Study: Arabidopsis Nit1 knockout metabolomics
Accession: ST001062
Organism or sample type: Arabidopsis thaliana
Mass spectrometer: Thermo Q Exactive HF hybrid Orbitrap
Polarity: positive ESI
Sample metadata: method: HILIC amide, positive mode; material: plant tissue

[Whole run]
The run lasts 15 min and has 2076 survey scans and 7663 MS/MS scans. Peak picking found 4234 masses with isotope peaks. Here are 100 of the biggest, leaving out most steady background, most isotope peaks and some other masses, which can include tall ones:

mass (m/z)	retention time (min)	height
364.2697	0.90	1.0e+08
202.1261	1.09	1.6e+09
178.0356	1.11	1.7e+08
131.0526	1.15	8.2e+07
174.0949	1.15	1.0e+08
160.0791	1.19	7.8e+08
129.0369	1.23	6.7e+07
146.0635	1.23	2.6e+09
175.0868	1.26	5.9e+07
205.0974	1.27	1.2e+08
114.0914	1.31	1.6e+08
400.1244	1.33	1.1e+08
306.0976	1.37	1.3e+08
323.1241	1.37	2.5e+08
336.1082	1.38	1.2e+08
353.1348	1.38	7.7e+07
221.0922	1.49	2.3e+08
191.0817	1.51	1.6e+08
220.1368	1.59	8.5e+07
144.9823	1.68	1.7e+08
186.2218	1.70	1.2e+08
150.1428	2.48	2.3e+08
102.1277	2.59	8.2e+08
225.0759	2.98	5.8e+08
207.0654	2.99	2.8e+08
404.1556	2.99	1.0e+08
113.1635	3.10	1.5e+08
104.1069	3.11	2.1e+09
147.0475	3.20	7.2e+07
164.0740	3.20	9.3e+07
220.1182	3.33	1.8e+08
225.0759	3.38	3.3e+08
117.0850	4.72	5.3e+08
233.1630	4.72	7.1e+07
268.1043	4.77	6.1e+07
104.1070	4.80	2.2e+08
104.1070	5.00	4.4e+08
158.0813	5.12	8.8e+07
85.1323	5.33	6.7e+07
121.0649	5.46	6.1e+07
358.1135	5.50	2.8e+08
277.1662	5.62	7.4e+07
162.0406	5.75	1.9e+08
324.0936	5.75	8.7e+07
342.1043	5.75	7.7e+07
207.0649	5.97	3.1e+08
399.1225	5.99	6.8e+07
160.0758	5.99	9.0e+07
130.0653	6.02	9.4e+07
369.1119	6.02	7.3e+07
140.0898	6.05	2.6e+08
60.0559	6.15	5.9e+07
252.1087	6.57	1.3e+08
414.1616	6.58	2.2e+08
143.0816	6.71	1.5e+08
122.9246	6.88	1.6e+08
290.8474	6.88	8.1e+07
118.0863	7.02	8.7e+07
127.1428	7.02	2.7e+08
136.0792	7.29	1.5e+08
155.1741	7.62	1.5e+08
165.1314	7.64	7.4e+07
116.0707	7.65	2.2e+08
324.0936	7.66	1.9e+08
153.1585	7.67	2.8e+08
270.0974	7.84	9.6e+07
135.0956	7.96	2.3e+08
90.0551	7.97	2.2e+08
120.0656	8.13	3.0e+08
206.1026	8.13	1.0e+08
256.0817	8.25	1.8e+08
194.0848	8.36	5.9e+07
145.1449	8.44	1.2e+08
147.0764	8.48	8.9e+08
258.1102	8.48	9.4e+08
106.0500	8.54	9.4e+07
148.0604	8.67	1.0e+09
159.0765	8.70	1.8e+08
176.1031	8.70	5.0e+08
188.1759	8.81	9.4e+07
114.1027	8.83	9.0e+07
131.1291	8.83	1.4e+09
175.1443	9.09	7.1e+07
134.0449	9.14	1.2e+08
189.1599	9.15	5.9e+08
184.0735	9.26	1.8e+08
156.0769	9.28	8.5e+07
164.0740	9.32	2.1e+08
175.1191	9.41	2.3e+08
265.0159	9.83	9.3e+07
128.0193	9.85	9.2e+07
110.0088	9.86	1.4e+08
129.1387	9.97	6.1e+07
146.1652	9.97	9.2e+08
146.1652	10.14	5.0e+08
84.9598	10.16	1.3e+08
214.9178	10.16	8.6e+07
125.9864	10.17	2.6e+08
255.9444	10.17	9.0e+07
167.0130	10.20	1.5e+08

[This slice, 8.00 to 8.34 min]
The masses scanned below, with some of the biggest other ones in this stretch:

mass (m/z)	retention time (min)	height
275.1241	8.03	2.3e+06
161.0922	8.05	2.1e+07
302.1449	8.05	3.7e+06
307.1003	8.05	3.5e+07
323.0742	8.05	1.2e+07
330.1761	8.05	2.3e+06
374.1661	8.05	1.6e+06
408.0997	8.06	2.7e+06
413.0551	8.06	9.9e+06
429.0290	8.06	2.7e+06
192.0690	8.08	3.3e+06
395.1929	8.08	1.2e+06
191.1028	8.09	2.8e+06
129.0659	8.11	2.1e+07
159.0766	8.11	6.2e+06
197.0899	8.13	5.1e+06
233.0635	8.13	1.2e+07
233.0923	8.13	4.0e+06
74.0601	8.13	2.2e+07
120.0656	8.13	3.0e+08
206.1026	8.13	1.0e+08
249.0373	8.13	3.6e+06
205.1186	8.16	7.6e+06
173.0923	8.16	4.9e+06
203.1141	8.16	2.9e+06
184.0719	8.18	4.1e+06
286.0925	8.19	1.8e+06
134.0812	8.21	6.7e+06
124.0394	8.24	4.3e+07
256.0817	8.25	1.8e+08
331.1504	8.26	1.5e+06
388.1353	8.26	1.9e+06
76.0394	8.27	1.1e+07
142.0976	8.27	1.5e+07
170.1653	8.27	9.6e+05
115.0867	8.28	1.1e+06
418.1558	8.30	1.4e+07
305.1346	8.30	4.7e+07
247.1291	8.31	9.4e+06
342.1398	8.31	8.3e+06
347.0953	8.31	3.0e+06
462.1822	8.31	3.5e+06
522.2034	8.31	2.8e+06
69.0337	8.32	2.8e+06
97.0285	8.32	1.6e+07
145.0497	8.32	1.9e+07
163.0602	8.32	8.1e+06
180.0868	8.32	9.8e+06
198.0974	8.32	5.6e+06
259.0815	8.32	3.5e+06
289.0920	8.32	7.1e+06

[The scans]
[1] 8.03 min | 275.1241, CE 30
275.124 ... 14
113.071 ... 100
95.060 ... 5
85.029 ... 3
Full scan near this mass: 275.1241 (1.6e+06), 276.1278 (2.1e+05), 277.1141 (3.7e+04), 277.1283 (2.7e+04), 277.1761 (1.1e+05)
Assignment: Likely formula C11H18N2O6 ([M+H]+, ion C11H19N2O6+). Class: Organooxygen compounds.
Possible structures for C11H18N2O6 [M+H]+ (probability):
OCC1OC(OCCc2cnc[nH]2)C(O)C(O)C1O (in silico) (20%)
something else (80%)

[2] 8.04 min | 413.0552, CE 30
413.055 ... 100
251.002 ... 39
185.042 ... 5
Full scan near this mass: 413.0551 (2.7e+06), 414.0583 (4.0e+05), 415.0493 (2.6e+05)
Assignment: Mass differences fit C6H10O5 to 251.002. [M+Na]+ of C12H22O10S2; best candidate, uncertain: OCC1OC(SSC2OC(CO)C(O)C(O)C2O)C(O)C(O)C1O.
Possible structures for C12H22O10S2 [M+Na]+ (probability):
OCC1OC(SSC2OC(CO)C(O)C(O)C2O)C(O)C(O)C1O (51%)
OCC(O)C1OC(SSC2OC(C(O)CO)C(O)C2O)C(O)C1O (9%)
something else (40%)

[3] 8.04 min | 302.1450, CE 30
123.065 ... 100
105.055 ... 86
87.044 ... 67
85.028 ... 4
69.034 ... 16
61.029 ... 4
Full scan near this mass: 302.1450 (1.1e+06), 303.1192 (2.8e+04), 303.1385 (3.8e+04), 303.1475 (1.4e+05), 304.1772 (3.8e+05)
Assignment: Peaks explained: 123.065 C4H11O4+, 105.055 C4H9O3+. Ion formula C10H24NO9+; adduct and structure open.

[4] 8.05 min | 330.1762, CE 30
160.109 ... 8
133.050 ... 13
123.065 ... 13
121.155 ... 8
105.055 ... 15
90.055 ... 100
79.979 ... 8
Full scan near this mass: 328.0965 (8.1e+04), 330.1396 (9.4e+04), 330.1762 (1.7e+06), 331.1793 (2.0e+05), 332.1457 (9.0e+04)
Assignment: Assigned ions: 105.055 C4H9O3+, 90.055 C3H8NO2+. Level 4: C12H28NO9+.

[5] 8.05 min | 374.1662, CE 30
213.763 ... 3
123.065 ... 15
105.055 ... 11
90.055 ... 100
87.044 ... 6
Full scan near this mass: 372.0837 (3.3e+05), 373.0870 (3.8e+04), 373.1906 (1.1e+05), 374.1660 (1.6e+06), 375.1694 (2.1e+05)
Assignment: Fragments: 123.065 C4H11O4+, 105.055 C4H9O3+, 87.044 C4H7O2+. Level 4: C13H28NO11+.

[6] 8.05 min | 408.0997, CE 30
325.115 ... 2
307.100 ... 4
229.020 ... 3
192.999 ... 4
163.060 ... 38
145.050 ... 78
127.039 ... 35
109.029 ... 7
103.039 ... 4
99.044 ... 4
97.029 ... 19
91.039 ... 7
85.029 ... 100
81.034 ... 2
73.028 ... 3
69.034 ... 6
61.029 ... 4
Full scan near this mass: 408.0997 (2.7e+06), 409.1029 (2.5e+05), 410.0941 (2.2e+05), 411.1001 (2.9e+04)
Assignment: Appears at about the same time as scan 2, and together they fit one molecule, C12H22O10S2, as [M+Na]+ there and [M+NH4]+ here. So this ion is probably C12H26NO10S2+.
Possible structures for C12H22O10S2 [M+NH4]+ (probability):
OCC1OC(SSC2OC(CO)C(O)C(O)C2O)C(O)C(O)C1O (34%)
OCC1OC(OC2C(CO)OC(SS)C(O)C2O)C(O)C(O)C1O (in silico) (4%)
OCC1OC(OC2C(SS)OC(CO)C(O)C2O)C(O)C(O)C1O (in silico) (3%)
something else (59%)

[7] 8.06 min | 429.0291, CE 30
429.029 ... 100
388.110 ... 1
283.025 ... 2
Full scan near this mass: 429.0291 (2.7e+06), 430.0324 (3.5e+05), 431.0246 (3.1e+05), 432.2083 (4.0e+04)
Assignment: Comes out with scan 2, and the two masses fit one molecule, C12H22O10S2, as [M+Na]+ there and [M+K]+ here. So this ion is probably C12H22KO10S2+.

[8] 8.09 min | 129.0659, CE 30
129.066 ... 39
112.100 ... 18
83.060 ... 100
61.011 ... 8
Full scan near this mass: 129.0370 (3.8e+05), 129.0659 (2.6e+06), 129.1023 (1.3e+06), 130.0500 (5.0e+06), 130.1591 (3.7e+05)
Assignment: Likely formula C5H8N2O2 ([M+H]+, ion C5H9N2O2+). Class: Carboxylic acids and derivatives.
Possible structures for C5H8N2O2 [M+H]+ (probability):
3-methyl-4,5-dihydro-1H-pyrazole-5-carboxylic acid, CC1=NNC(C(=O)O)C1 (10%)
2-Amino-4-cyanobutanoic acid, N#CCCC(N)C(=O)O (6%)
2-methyl-4,5-dihydro-1H-imidazole-5-carboxylic acid, CC1=NCC(C(=O)O)N1 (5%)
1,4,5,6-tetrahydropyridazine-6-carboxylic acid, O=C(O)C1CCC=NN1 (4%)
something else (75%)

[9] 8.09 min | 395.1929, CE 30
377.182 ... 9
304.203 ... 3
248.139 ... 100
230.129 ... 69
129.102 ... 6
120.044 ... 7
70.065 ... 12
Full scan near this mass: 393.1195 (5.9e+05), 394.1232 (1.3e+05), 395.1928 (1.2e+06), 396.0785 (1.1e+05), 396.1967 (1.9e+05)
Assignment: Likely formula C18H26N4O6 ([M+H]+, ion C18H27N4O6+). Class: Carboxylic acids and derivatives.

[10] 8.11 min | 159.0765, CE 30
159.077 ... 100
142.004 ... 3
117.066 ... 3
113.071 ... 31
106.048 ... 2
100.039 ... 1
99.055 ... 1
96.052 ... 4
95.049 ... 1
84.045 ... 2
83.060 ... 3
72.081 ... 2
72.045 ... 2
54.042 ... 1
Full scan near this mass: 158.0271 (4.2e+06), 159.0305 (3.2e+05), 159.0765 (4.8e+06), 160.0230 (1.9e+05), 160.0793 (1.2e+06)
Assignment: Level 2: 5-hydroxyectoine | C6H10N2O3 | [M+H]+ | CC1=NC(C(=O)O)C(O)CN1

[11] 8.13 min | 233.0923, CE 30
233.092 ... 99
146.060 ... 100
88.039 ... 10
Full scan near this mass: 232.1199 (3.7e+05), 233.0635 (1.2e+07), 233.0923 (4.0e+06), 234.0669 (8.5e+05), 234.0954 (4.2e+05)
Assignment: Fragment formulas: 146.060 C9H8NO+, 88.039 C3H6NO2+. Ion formula C12H13N2O3+; adduct and structure open.
Possible structures for C12H12N2O3 [M+H]+ (probability):
2-amino-3-(4-oxoquinolin-1-yl)propanoic acid, NC(Cn1ccc(=O)c2ccccc21)C(=O)O (18%)
2-amino-3-quinolin-2-yloxypropanoic acid, NC(COc1ccc2ccccc2n1)C(=O)O (3%)
something else (79%)

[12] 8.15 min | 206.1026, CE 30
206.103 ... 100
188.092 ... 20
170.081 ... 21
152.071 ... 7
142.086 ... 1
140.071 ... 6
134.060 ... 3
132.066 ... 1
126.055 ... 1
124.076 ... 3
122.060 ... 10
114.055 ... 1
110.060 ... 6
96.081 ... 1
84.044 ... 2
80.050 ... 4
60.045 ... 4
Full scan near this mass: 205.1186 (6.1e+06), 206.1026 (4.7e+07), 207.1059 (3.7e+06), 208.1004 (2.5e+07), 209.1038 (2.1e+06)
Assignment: Fragments: 188.092 C8H14NO4+, 170.081 C8H12NO3+, 152.071 C8H10NO2+, 140.071 C7H10NO2+, 122.060 C7H8NO+, 110.060 C6H8NO+. Likely formula C8H15NO5 ([M+H]+, ion C8H16NO5+).
Possible structures for C8H15NO5 [M+H]+ (probability):
Casuarine, OCC1C(O)C(O)C2C(O)C(O)CN12 (27%)
uniflorine A, OC1CN2CC(O)C(O)C2C(O)C1O (6%)
O=CC1C(O)C(O)C(O)CN1CCO (4%)
something else (63%)

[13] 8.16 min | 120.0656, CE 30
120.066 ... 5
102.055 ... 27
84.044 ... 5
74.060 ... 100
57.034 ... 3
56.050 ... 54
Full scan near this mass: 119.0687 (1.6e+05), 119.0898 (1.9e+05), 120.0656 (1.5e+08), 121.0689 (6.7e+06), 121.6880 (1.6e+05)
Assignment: Ion formula C4H10NO3+; adduct and structure open.

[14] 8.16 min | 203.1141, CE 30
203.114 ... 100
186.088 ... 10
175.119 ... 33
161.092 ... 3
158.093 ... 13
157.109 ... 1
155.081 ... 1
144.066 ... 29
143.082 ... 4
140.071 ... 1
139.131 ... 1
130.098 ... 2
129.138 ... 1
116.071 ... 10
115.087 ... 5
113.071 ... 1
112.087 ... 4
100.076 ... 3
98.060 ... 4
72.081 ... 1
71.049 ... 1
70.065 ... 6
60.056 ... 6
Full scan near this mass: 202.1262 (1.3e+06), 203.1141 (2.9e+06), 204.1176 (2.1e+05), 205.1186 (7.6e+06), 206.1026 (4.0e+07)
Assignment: Fragments: 175.119 C6H15N4O2+, 144.066 C6H10NO3+. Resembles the [M+H]+ spectrum of C4:0 N-Acyl Arginine (CCCC(=O)NC(CCCN=C(N)N)C(=O)O, m/z 245.1608); the precursor differs by -C3H6. Likely C7H14N4O3, observed as [M+H]+. Treat the relationship as a lead only.

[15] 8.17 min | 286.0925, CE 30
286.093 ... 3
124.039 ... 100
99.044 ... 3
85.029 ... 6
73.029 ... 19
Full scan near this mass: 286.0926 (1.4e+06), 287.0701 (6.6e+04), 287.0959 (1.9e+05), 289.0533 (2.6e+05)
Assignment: Ion formula C12H16NO7+; adduct and structure open.
Possible structures for C12H16NO7 [M]+ (probability):
N-Glucosylnicotinate, O=C(O)c1ccc[n+](C2OC(CO)C(O)C(O)C2O)c1 (42%)
O=CC(O)C(O)C(O)C(O)C[n+]1cccc(C(=O)O)c1 (in silico) (4%)
something else (54%)

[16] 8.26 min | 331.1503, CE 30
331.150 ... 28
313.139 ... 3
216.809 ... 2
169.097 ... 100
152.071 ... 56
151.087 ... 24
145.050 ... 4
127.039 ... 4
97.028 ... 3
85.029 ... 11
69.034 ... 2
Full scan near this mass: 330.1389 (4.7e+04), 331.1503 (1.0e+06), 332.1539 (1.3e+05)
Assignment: Likely formula C14H22N2O7 ([M+H]+, ion C14H23N2O7+).
Possible structures for C14H22N2O7 [M+H]+ (probability):
Cc1ncc(CO)c(CN)c1OC1OC(CO)C(O)C(O)C1O (18%)
Cc1ncc(COC2OC(CO)C(O)C(O)C2O)c(CN)c1O (15%)
something else (67%)

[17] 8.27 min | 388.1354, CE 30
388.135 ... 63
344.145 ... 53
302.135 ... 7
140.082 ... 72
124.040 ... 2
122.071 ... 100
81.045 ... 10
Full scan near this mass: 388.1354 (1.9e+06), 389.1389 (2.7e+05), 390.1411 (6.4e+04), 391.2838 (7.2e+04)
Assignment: Fragments: 344.145 C14H22N3O7+, 140.082 C6H10N3O+, 122.071 C6H8N3+. Likely formula C15H21N3O9 ([M+H]+, ion C15H22N3O9+).

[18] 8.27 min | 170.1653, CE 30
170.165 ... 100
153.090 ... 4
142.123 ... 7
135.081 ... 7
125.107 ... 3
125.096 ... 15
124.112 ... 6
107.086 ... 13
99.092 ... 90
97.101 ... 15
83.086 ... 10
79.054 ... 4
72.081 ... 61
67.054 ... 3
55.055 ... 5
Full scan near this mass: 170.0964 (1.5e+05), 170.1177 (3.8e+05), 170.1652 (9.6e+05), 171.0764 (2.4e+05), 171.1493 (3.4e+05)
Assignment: Fragment formulas: 99.092 C5H11N2+, 97.101 C7H13+, 72.081 C4H10N+. Likely formula C9H19N3 ([M+H]+, ion C9H20N3+).

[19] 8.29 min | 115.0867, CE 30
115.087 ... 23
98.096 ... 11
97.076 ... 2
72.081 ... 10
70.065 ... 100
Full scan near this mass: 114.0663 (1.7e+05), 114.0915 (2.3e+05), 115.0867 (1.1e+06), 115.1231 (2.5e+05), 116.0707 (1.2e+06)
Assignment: Assigned ions: 72.081 C4H10N+, 70.065 C4H8N+. Ion formula C5H11N2O+; adduct and structure open.
Possible structures (probability):
3-aminopiperidin-2-one, NC1CCCNC1=O as [M+H]+ (9%)
Ornithine, NCCCC(N)C(=O)O as [M+H-H2O]+ (9%)
prolinamide, NC(=O)C1CCCN1 as [M+H]+ (7%)
something else (75%)

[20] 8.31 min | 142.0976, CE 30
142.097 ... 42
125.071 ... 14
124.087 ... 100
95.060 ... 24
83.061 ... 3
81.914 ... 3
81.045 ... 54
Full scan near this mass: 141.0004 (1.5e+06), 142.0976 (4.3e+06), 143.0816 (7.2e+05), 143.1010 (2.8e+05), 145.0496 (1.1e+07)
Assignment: Level 2: Histidinol | C6H11N3O | [M+H]+ | n1c[nH]c(CC(N)CO)c1

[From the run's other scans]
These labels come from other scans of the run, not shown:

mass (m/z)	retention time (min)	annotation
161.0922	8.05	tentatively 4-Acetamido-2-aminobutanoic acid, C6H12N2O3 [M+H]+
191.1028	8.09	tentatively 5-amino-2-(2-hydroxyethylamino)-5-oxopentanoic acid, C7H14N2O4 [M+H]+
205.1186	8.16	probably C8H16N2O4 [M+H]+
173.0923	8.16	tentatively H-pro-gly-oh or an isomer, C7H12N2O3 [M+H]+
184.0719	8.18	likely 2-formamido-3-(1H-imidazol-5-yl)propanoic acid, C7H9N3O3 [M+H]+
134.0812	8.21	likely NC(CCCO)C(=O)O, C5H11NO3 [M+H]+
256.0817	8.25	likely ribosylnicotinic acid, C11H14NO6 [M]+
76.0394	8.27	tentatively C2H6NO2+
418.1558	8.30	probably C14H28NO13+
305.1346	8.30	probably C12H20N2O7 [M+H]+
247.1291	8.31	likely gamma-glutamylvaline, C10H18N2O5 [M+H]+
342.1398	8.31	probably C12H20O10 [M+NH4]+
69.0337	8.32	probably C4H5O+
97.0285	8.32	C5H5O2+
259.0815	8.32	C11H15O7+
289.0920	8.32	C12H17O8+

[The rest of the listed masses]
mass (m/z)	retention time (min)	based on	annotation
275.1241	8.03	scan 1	probably C11H18N2O6 [M+H]+
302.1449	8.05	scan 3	C10H24NO9+, which with 307.1003 and 323.0742 fits [M+NH4]+ of C10H20O9
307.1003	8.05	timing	probably [M+Na]+ of the molecule that gives 302.1449 (C10H20O9)
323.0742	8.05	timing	probably [M+K]+ of the molecule that gives 302.1449 (C10H20O9)
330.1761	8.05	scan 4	C12H28NO9+
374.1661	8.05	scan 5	C13H28NO11+
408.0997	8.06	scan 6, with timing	probably [M+NH4]+ of the molecule that gives 413.0551 (tentatively OCC1OC(SSC2OC(CO)C(O)C(O)C2O)C(O)C(O)C1O)
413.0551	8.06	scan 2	tentatively OCC1OC(SSC2OC(CO)C(O)C(O)C2O)C(O)C(O)C1O, C12H22O10S2 [M+Na]+
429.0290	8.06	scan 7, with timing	probably [M+K]+ of the molecule that gives 413.0551 (tentatively OCC1OC(SSC2OC(CO)C(O)C(O)C2O)C(O)C(O)C1O)
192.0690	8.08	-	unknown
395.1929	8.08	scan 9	probably C18H26N4O6 [M+H]+
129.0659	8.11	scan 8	probably C5H8N2O2 [M+H]+
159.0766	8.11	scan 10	putatively 5-hydroxyectoine, C6H10N2O3 [M+H]+
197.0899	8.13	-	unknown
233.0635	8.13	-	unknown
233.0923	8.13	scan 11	C12H13N2O3+
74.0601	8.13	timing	probably an in-source fragment of the molecule that gives 120.0656 (C4H10NO3+)
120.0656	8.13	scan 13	C4H10NO3+
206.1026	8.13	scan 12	probably C8H15NO5 [M+H]+
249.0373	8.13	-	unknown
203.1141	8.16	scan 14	probably C7H14N4O3 [M+H]+
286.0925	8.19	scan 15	C12H16NO7+
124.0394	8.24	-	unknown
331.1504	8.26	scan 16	probably C14H22N2O7 [M+H]+
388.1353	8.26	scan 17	probably C15H21N3O9 [M+H]+
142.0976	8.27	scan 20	putatively Histidinol, C6H11N3O [M+H]+
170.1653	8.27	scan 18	probably C9H19N3 [M+H]+
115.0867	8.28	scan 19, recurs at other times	C5H11N2O+ (perhaps background, or a peak's tail)
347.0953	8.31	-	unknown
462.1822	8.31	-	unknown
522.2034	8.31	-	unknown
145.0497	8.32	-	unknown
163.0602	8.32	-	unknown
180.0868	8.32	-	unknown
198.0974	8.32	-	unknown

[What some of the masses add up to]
- At 8.05 min, 3 masses probably come from one molecule, C10H20O9: 302.1449 [M+NH4]+, 307.1003 [M+Na]+ and 323.0742 [M+K]+.
- At 8.06 min, 3 masses probably come from one molecule, tentatively OCC1OC(SSC2OC(CO)C(O)C(O)C2O)C(O)C(O)C1O (C12H22O10S2): 413.0551 [M+Na]+, 408.0997 [M+NH4]+ and 429.0290 [M+K]+.